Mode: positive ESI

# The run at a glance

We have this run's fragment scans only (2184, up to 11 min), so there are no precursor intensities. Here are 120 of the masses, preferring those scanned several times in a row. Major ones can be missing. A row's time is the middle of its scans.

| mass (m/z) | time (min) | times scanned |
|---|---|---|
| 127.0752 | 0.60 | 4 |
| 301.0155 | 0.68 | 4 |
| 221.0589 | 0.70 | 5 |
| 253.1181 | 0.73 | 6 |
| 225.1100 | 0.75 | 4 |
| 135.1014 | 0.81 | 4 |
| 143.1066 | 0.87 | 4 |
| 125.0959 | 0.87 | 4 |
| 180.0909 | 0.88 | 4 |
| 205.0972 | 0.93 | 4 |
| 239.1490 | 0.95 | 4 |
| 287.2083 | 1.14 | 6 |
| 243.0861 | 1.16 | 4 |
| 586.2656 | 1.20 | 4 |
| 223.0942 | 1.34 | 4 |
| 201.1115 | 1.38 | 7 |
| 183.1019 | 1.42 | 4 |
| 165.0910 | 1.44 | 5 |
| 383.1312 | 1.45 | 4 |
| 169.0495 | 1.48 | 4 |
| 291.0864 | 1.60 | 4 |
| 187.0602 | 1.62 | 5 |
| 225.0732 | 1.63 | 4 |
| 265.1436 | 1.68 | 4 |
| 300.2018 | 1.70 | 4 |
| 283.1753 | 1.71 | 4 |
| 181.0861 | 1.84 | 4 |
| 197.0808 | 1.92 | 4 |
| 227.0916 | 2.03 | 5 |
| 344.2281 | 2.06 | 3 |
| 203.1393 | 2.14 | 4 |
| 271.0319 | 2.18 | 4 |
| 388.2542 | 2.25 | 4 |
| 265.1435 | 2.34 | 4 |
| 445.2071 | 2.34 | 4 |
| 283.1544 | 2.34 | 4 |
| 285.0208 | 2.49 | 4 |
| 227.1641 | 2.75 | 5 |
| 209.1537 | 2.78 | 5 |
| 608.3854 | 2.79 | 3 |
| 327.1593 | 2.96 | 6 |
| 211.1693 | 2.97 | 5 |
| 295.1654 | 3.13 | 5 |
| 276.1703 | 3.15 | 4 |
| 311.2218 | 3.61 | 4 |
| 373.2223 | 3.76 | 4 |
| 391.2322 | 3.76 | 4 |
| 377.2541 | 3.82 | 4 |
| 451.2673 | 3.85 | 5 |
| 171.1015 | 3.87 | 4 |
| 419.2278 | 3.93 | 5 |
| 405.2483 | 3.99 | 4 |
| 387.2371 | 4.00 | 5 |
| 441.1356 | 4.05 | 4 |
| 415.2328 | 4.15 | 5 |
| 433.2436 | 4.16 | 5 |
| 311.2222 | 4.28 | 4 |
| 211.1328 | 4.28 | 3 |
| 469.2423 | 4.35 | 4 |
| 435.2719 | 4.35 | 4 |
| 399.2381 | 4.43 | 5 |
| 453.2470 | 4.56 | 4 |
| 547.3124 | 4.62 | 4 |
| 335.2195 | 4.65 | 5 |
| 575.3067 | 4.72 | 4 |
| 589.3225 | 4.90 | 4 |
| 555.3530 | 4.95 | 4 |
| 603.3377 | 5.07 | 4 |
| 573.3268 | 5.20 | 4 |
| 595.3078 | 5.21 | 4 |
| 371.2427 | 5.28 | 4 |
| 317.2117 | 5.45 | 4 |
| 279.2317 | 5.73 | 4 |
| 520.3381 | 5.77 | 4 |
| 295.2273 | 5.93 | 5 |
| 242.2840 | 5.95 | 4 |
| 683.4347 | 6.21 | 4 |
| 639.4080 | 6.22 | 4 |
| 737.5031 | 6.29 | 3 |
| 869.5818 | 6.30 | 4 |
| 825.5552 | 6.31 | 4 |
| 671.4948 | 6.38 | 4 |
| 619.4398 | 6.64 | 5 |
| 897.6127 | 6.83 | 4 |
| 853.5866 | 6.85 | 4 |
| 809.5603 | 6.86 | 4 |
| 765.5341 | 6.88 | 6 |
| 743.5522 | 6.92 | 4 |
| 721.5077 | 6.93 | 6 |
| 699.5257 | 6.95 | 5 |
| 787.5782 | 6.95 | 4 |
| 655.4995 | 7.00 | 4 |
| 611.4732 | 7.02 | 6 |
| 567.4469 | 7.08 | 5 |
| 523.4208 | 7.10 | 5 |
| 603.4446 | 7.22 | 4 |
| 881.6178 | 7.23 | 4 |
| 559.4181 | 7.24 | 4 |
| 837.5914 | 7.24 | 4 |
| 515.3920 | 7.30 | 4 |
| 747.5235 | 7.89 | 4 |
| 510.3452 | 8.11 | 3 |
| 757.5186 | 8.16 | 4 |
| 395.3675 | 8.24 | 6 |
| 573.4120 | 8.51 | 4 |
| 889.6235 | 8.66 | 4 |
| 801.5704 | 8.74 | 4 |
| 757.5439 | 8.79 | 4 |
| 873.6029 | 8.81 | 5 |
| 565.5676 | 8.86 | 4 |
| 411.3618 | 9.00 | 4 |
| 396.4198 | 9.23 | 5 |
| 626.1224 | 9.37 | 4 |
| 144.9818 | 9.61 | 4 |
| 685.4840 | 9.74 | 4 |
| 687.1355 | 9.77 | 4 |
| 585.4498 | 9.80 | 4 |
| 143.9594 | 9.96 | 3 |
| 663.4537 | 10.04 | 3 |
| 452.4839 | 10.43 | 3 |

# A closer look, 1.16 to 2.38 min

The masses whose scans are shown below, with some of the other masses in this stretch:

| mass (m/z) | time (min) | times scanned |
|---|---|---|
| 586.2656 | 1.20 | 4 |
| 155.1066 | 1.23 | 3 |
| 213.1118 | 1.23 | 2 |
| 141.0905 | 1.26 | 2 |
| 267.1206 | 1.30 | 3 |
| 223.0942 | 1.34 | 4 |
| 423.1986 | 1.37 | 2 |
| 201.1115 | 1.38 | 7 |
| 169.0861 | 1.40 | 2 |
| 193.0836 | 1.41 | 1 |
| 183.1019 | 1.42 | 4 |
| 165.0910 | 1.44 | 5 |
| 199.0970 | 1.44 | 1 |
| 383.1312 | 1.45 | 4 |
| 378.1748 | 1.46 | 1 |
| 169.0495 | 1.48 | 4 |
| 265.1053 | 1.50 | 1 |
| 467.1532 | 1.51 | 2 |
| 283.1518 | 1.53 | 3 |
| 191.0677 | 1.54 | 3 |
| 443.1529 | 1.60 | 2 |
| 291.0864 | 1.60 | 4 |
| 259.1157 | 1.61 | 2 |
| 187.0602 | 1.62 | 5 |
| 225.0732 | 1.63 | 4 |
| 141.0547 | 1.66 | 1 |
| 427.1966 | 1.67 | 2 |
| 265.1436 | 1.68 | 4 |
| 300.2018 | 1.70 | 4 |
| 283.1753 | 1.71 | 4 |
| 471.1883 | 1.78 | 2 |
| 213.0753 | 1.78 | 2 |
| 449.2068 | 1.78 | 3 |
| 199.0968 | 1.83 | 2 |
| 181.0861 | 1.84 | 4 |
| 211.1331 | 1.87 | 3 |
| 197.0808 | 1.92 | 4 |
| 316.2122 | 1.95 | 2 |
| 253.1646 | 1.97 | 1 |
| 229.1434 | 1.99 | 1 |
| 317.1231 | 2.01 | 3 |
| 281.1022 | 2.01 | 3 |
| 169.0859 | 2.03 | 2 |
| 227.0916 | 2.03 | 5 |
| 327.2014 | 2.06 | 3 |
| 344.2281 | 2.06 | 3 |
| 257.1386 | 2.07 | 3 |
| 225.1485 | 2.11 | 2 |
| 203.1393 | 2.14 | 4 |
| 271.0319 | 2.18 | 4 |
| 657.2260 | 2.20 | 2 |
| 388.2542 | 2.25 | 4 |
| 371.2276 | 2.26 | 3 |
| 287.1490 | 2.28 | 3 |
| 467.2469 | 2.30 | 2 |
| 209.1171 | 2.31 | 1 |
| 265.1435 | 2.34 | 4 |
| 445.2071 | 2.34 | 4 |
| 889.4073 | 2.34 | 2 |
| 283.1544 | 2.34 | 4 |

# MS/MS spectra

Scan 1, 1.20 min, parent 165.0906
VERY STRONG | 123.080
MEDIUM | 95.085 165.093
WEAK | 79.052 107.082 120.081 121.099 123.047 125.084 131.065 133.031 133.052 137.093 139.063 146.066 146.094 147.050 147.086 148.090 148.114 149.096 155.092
C10H13O2+; most likely C10H12O2 as [M+H]+. No structure assigned. A better scan would help confirm this.
Peak assignments:
  m/z 165.093 precursor
  m/z 123.080 C8H11O+ (loss of C2H2O)
  m/z 95.085 C7H11+ (loss of C3H2O2)

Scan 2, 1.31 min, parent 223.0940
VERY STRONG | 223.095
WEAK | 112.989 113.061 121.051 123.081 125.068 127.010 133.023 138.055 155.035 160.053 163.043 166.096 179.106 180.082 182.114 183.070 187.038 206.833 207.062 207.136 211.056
Ion formula probably C10H16NaO4+. A better scan would help confirm this.

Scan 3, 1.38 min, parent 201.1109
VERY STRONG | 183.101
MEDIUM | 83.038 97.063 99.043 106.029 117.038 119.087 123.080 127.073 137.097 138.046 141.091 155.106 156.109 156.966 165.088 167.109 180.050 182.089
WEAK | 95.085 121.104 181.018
Losses from the precursor: H2O to 183.101, CH2O2 to 155.106. Small ions: 141.091 C8H13O2+, 123.080 C8H11O+, 99.043 C5H7O2+.

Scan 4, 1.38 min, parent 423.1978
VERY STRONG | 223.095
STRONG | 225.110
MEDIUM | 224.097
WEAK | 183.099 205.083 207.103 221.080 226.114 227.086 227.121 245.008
Ion formula probably C20H32NaO8+.
Peak assignments:
  m/z 225.110 C10H18NaO4+
  m/z 223.095 C10H16NaO4+

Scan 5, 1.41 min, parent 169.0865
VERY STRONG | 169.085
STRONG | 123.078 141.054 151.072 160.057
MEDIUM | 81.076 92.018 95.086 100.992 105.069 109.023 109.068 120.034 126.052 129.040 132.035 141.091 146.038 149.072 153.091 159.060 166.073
Composition C9H13O3+; not identified further. A better scan would help confirm this.

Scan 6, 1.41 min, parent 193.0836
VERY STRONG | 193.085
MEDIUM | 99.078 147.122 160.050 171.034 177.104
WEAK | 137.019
Ion formula probably C9H14NaO3+. This ion alone may not settle the call.

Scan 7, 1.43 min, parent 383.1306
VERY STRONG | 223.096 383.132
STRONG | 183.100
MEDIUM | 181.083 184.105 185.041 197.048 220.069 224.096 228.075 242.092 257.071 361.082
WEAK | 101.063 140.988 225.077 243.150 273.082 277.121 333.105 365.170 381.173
Ion formula probably C16H24NaO9+. A better scan would help confirm this.
Possible structures for C16H24O9 [M+Na]+ (probability):
  Deoxyloganic acid (Not validated), CC1CCC2C(C(=O)O)=COC(OC3OC(CO)C(O)C(O)C3O)C12: 0.10
  something else: 0.90
Peak assignments:
  m/z 383.132 precursor
  m/z 223.096 C12H15O4+
  m/z 185.041 C6H10NaO5+
  m/z 183.100 C8H16NaO3+
  m/z 181.083 C8H14NaO3+

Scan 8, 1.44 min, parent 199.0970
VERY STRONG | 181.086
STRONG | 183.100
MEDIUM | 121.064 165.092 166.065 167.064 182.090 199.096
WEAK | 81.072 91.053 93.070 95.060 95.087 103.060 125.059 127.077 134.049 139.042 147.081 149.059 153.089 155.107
Composition C10H15O4+; not identified further. A better scan would help confirm this.
Peak assignments:
  m/z 199.096 precursor
  m/z 181.086 C10H13O3+ (loss of H2O)
  m/z 121.064 C8H9O+ (loss of C2H6O3)

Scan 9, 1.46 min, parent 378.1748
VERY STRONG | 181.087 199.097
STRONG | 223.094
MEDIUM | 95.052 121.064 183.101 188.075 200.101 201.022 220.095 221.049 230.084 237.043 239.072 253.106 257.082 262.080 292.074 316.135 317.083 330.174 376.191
Ion formula probably C16H28NO9+. A better scan would help confirm this.

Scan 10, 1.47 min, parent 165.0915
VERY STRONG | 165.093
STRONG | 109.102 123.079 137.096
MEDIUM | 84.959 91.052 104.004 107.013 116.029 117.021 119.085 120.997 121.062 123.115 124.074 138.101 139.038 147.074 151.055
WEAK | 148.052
Losses from the precursor: CO to 137.096, CH2O2 to 119.085. Small ions: 137.096 C9H13O+, 119.085 C9H11+.

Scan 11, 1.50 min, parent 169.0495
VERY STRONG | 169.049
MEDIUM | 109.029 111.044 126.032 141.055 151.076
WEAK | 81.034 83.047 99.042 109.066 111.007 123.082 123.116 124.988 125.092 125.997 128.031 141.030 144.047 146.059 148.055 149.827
C8H9O4+; most likely C8H8O4 as [M+H]+. No structure assigned.
Possible structures for C8H8O4 [M+H]+ (probability):
  2-hydroxy-5-methoxy-3-methylcyclohexa-2,5-diene-1,4-dione, COC1=CC(=O)C(O)=C(C)C1=O: 0.05
  3-hydroxy-4-methoxy-6-oxocyclohexa-2,4-diene-1-carbaldehyde, COC1=CC(=O)C(C=O)C=C1O: 0.03
  3-methoxy-6-methylcyclohex-5-ene-1,2,4-trione, COC1C(=O)C=C(C)C(=O)C1=O: 0.03
  something else: 0.89
Peak assignments:
  m/z 169.049 precursor
  m/z 141.055 C7H9O3+ (loss of CO)
  m/z 126.032 C6H6O3+•
  m/z 111.044 C6H7O2+ (loss of C2H2O2)
  m/z 111.007 C5H3O3+ (loss of C3H6O)
  m/z 109.029 C6H5O2+ (loss of C2H4O2)
  m/z 81.034 C5H5O+ (loss of C3H4O3)

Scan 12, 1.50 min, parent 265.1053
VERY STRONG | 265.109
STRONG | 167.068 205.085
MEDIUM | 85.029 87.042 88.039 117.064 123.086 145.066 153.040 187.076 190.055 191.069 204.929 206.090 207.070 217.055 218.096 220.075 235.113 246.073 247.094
Losses from the precursor: H2O to 247.094, C2H4O2 to 205.085. Small ions: 88.039 C3H6NO2+.

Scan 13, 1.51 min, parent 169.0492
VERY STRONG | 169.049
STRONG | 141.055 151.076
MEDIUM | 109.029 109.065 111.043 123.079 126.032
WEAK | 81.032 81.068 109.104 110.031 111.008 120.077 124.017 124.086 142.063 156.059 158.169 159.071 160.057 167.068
C8H9O4+; most likely C8H8O4 as [M+H]+. No structure assigned. A better scan would help confirm this.
Possible structures for C8H8O4 [M+H]+ (probability):
  2-hydroxy-5-methoxy-3-methylcyclohexa-2,5-diene-1,4-dione, COC1=CC(=O)C(O)=C(C)C1=O: 0.04
  3-hydroxy-4-methoxy-6-oxocyclohexa-2,4-diene-1-carbaldehyde, COC1=CC(=O)C(C=O)C=C1O: 0.03
  3-methoxy-6-methylcyclohex-5-ene-1,2,4-trione, COC1C(=O)C=C(C)C(=O)C1=O: 0.03
  something else: 0.90
Peak assignments:
  m/z 169.049 precursor
  m/z 141.055 C7H9O3+ (loss of CO)
  m/z 126.032 C6H6O3+•
  m/z 111.043 C6H7O2+ (loss of C2H2O2)
  m/z 111.008 C5H3O3+ (loss of C3H6O)
  m/z 109.029 C6H5O2+ (loss of C2H4O2)

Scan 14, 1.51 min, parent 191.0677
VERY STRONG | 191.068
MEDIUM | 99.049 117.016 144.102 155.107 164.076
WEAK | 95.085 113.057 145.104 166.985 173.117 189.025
Composition C9H12NaO3+; not identified further. This ion alone may not settle the call.

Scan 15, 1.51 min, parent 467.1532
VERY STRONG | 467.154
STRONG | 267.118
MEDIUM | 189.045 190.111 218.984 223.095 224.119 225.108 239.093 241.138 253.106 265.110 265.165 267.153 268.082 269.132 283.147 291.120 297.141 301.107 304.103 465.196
Losses from the precursor: C6H8O6 to 291.120.

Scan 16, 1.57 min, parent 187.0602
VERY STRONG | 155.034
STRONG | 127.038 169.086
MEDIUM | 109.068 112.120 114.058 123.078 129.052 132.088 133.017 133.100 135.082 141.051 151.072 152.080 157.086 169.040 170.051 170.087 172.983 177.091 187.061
C8H11O5+; most likely C8H10O5 as [M+H]+. No structure assigned.
Peak assignments:
  m/z 187.061 precursor
  m/z 155.034 C7H7O4+ (loss of CH4O)
  m/z 127.038 C6H7O3+ (loss of C2H4O2)

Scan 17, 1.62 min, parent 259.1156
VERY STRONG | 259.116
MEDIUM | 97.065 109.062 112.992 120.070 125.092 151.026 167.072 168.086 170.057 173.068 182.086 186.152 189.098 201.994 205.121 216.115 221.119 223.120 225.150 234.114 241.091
Unassigned.

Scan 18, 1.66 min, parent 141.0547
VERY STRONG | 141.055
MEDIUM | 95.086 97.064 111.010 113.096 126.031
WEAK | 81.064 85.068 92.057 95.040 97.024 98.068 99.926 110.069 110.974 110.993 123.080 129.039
C7H9O3+; most likely C7H8O3 as [M+H]+. No structure assigned.

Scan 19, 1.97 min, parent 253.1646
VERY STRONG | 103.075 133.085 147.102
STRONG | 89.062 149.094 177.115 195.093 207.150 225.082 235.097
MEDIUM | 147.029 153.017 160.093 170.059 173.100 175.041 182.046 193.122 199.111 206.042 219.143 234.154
C11H25O6+; most likely C11H24O6 as [M+H]+. No structure assigned.

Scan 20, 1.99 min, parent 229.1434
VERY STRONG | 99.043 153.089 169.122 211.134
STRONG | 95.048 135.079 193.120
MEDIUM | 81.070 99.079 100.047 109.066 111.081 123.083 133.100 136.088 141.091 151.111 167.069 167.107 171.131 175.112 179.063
Composition C12H21O4+; not identified further. A better scan would help confirm this.

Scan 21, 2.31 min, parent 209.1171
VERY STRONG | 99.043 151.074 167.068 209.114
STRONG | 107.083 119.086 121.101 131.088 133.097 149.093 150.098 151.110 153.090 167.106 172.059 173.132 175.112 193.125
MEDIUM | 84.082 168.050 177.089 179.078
Losses from the precursor: C2H2O to 167.106. Small ions: 121.101 C9H13+, 119.086 C9H11+, 99.043 C5H7O2+.

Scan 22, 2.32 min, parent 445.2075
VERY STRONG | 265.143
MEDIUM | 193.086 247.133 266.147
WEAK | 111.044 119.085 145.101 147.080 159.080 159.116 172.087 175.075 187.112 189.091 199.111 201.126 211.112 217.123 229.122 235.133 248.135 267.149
Level 2: C21H32O10 | [M+H]+ | CC(C=CC1(O)C2(C)COC1(C)CC(OC1OC(CO)C(O)C(O)C1O)C2)=CC(=O)O Stereochemistry is not determined. Compound class: Lipids and lipid-like molecules > Prenol lipids.
Peak assignments:
  m/z 265.143 C15H21O4+
  m/z 247.133 C15H19O3+
  m/z 235.133 C14H19O3+
  m/z 229.122 C15H17O2+
  m/z 217.123 C14H17O2+
  m/z 211.112 C15H15O+
  m/z 199.111 C14H15O+
  m/z 193.086 C11H13O3+
  m/z 187.112 C13H15O+
  m/z 111.044 C6H7O2+

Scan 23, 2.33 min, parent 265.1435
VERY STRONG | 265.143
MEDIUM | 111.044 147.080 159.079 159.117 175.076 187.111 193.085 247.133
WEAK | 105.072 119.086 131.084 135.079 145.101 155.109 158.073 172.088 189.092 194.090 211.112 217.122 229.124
Composition C15H21O4+; not identified further.
Peak assignments:
  m/z 265.143 precursor
  m/z 247.133 C15H19O3+ (loss of H2O)
  m/z 217.122 C14H17O2+ (loss of CH4O2)
  m/z 211.112 C15H15O+ (loss of 3 H2O)
  m/z 193.085 C11H13O3+ (loss of C4H8O)
  m/z 187.111 C13H15O+ (loss of C2H6O3)
  m/z 175.076 C11H11O2+ (loss of C4H10O2)
  m/z 172.088 C12H12O+•
  m/z 159.117 C12H15+
  m/z 158.073 C11H10O+•
  m/z 147.080 C10H11O+
  m/z 145.101 C11H13+
  m/z 119.086 C9H11+
  m/z 111.044 C6H7O2+

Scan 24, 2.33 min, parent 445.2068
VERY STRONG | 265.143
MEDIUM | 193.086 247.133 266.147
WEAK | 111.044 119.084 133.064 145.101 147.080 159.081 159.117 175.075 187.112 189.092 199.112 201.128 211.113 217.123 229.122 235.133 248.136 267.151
[M+H]+ of C21H32O10; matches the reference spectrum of CC(C=CC1(O)C2(C)COC1(C)CC(OC1OC(CO)C(O)C(O)C1O)C2)=CC(=O)O. No standard was run, so an isomer is possible. Belongs to Lipids and lipid-like molecules / Prenol lipids.
Peak assignments:
  m/z 265.143 C15H21O4+
  m/z 247.133 C15H19O3+
  m/z 235.133 C14H19O3+
  m/z 229.122 C15H17O2+
  m/z 199.112 C14H15O+
  m/z 193.086 C11H13O3+
  m/z 187.112 C13H15O+
  m/z 111.044 C6H7O2+

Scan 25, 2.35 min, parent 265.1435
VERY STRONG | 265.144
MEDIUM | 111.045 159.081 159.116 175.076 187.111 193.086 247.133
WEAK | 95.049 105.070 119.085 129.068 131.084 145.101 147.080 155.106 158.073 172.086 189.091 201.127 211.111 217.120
Composition C15H21O4+; not identified further.
Peak assignments:
  m/z 265.144 precursor
  m/z 247.133 C15H19O3+ (loss of H2O)
  m/z 211.111 C15H15O+ (loss of 3 H2O)
  m/z 201.127 C14H17O+ (loss of CH2O2 + H2O)
  m/z 193.086 C11H13O3+ (loss of C4H8O)
  m/z 189.091 C12H13O2+ (loss of C3H8O2)
  m/z 187.111 C13H15O+ (loss of C2H6O3)
  m/z 175.076 C11H11O2+ (loss of C4H10O2)
  m/z 159.116 C12H15+
  m/z 159.081 C11H11O+
  m/z 155.106 C9H15O2+
  m/z 147.080 C10H11O+
  m/z 145.101 C11H13+
  m/z 131.084 C10H11+
  m/z 119.085 C9H11+
  m/z 111.045 C6H7O2+
  m/z 105.070 C8H9+
  m/z 95.049 C6H7O+

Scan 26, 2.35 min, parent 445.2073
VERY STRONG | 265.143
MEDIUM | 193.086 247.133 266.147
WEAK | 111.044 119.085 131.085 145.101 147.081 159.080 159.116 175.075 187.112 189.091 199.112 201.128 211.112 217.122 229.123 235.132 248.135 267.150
Level 2: C21H32O10 | [M+H]+ | OC1C(CO)OC(OC2CC3(C)COC(C)(C2)C3(O)C=CC(C)=CC(=O)O)C(O)C1O Regioisomers cannot be ruled out by MS2.
Peak assignments:
  m/z 265.143 C15H21O4+
  m/z 247.133 C15H19O3+
  m/z 229.123 C15H17O2+
  m/z 217.122 C14H17O2+
  m/z 211.112 C15H15O+
  m/z 201.128 C14H17O+
  m/z 199.112 C14H15O+
  m/z 193.086 C11H13O3+
  m/z 189.091 C12H13O2+
  m/z 187.112 C13H15O+
  m/z 175.075 C11H11O2+
  m/z 159.116 C12H15+
  m/z 159.080 C11H11O+
  m/z 147.081 C10H11O+
  m/z 145.101 C11H13+
  m/z 131.085 C10H11+
  m/z 119.085 C9H11+
  m/z 111.044 C6H7O2+

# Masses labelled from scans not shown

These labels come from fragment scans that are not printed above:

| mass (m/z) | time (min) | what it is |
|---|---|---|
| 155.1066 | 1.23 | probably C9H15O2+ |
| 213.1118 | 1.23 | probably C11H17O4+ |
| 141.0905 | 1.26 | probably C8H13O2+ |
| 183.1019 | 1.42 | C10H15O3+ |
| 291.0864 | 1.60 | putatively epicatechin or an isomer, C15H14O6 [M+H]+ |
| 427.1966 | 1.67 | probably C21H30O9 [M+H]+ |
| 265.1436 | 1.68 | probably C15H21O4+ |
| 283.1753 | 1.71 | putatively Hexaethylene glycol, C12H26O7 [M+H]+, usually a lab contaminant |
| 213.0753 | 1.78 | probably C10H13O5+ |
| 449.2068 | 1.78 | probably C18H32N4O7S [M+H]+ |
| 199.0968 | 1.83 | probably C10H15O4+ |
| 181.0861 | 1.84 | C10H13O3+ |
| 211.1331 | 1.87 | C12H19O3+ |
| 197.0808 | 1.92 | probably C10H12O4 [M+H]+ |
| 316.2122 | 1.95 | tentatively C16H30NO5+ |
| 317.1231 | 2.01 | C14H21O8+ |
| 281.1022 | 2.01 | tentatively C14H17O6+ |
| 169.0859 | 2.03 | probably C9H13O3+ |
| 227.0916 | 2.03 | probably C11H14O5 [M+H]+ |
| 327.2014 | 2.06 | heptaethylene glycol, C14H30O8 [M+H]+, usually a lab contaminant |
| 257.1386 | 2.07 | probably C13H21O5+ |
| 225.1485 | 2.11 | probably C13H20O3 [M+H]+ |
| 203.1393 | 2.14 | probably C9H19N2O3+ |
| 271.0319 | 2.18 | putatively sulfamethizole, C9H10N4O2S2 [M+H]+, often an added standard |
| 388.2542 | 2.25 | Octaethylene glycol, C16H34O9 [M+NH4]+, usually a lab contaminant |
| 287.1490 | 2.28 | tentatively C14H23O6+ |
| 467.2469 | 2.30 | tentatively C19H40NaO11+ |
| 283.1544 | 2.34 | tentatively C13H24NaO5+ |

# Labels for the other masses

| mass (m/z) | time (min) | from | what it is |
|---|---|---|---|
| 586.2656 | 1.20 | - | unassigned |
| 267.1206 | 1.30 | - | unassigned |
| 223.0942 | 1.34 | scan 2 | tentatively C10H16NaO4+ |
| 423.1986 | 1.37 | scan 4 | tentatively C20H32NaO8+ |
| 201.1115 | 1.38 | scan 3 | unassigned |
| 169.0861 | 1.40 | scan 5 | probably C9H13O3+ |
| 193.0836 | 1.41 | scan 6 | tentatively C9H14NaO3+ |
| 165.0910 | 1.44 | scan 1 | probably C10H12O2 [M+H]+ |
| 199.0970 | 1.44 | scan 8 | probably C10H15O4+ |
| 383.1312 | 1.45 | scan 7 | tentatively C16H24NaO9+ |
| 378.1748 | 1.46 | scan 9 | tentatively C16H28NO9+ |
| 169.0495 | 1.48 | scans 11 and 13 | probably C8H8O4 [M+H]+ |
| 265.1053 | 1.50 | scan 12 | unassigned |
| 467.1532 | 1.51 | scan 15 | unassigned |
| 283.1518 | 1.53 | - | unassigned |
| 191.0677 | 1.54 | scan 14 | probably C9H12NaO3+ |
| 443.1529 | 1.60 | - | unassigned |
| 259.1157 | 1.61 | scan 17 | unassigned |
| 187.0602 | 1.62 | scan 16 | probably C8H10O5 [M+H]+ |
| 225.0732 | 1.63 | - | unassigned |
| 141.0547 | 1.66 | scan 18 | probably C7H8O3 [M+H]+ |
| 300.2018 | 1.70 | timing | probably [M+NH4]+ of the molecule that gives 283.1753 (putatively Hexaethylene glycol), usually a lab contaminant |
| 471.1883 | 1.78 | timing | probably [M+Na]+ of the molecule that gives 449.2068 (C18H32N4O7S) |
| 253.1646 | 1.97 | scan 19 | probably C11H24O6 [M+H]+ |
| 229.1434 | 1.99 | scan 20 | probably C12H21O4+ |
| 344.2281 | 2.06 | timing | probably [M+NH4]+ of the molecule that gives 327.2014 (heptaethylene glycol), usually a lab contaminant |
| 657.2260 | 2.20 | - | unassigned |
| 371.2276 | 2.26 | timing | probably [M+H]+ of the molecule that gives 388.2542 (Octaethylene glycol), usually a lab contaminant |
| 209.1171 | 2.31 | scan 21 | unassigned |
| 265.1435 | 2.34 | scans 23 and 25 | C15H21O4+ |
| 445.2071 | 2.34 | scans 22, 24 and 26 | putatively CC(C=CC1(O)C2(C)COC1(C)CC(OC1OC(CO)C(O)C(O)C1O)C2)=CC(=O)O or an isomer, C21H32O10 [M+H]+ |
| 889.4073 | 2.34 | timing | probably [2M+H]+ of the molecule that gives 445.2071 (C21H32O10) |

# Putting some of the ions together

- At 1.71 min, 2 masses probably come from one molecule, putatively Hexaethylene glycol (C12H26O7), usually a lab contaminant: 283.1753 [M+H]+ and 300.2018 [M+NH4]+.
- At 1.78 min, 2 masses probably come from one molecule, C18H32N4O7S: 449.2068 [M+H]+ and 471.1883 [M+Na]+.
- At 2.06 min, 2 masses probably come from one molecule, heptaethylene glycol (C14H30O8), usually a lab contaminant: 327.2014 [M+H]+ and 344.2281 [M+NH4]+.
- At 2.25 min, 2 masses probably come from one molecule, Octaethylene glycol (C16H34O9), usually a lab contaminant: 388.2542 [M+NH4]+ and 371.2276 [M+H]+.
- At 2.34 min, 2 masses probably come from one molecule, putatively CC(C=CC1(O)C2(C)COC1(C)CC(OC1OC(CO)C(O)C(O)C1O)C2)=CC(=O)O or an isomer (C21H32O10): 445.2071 [M+H]+ and 889.4073 [2M+H]+.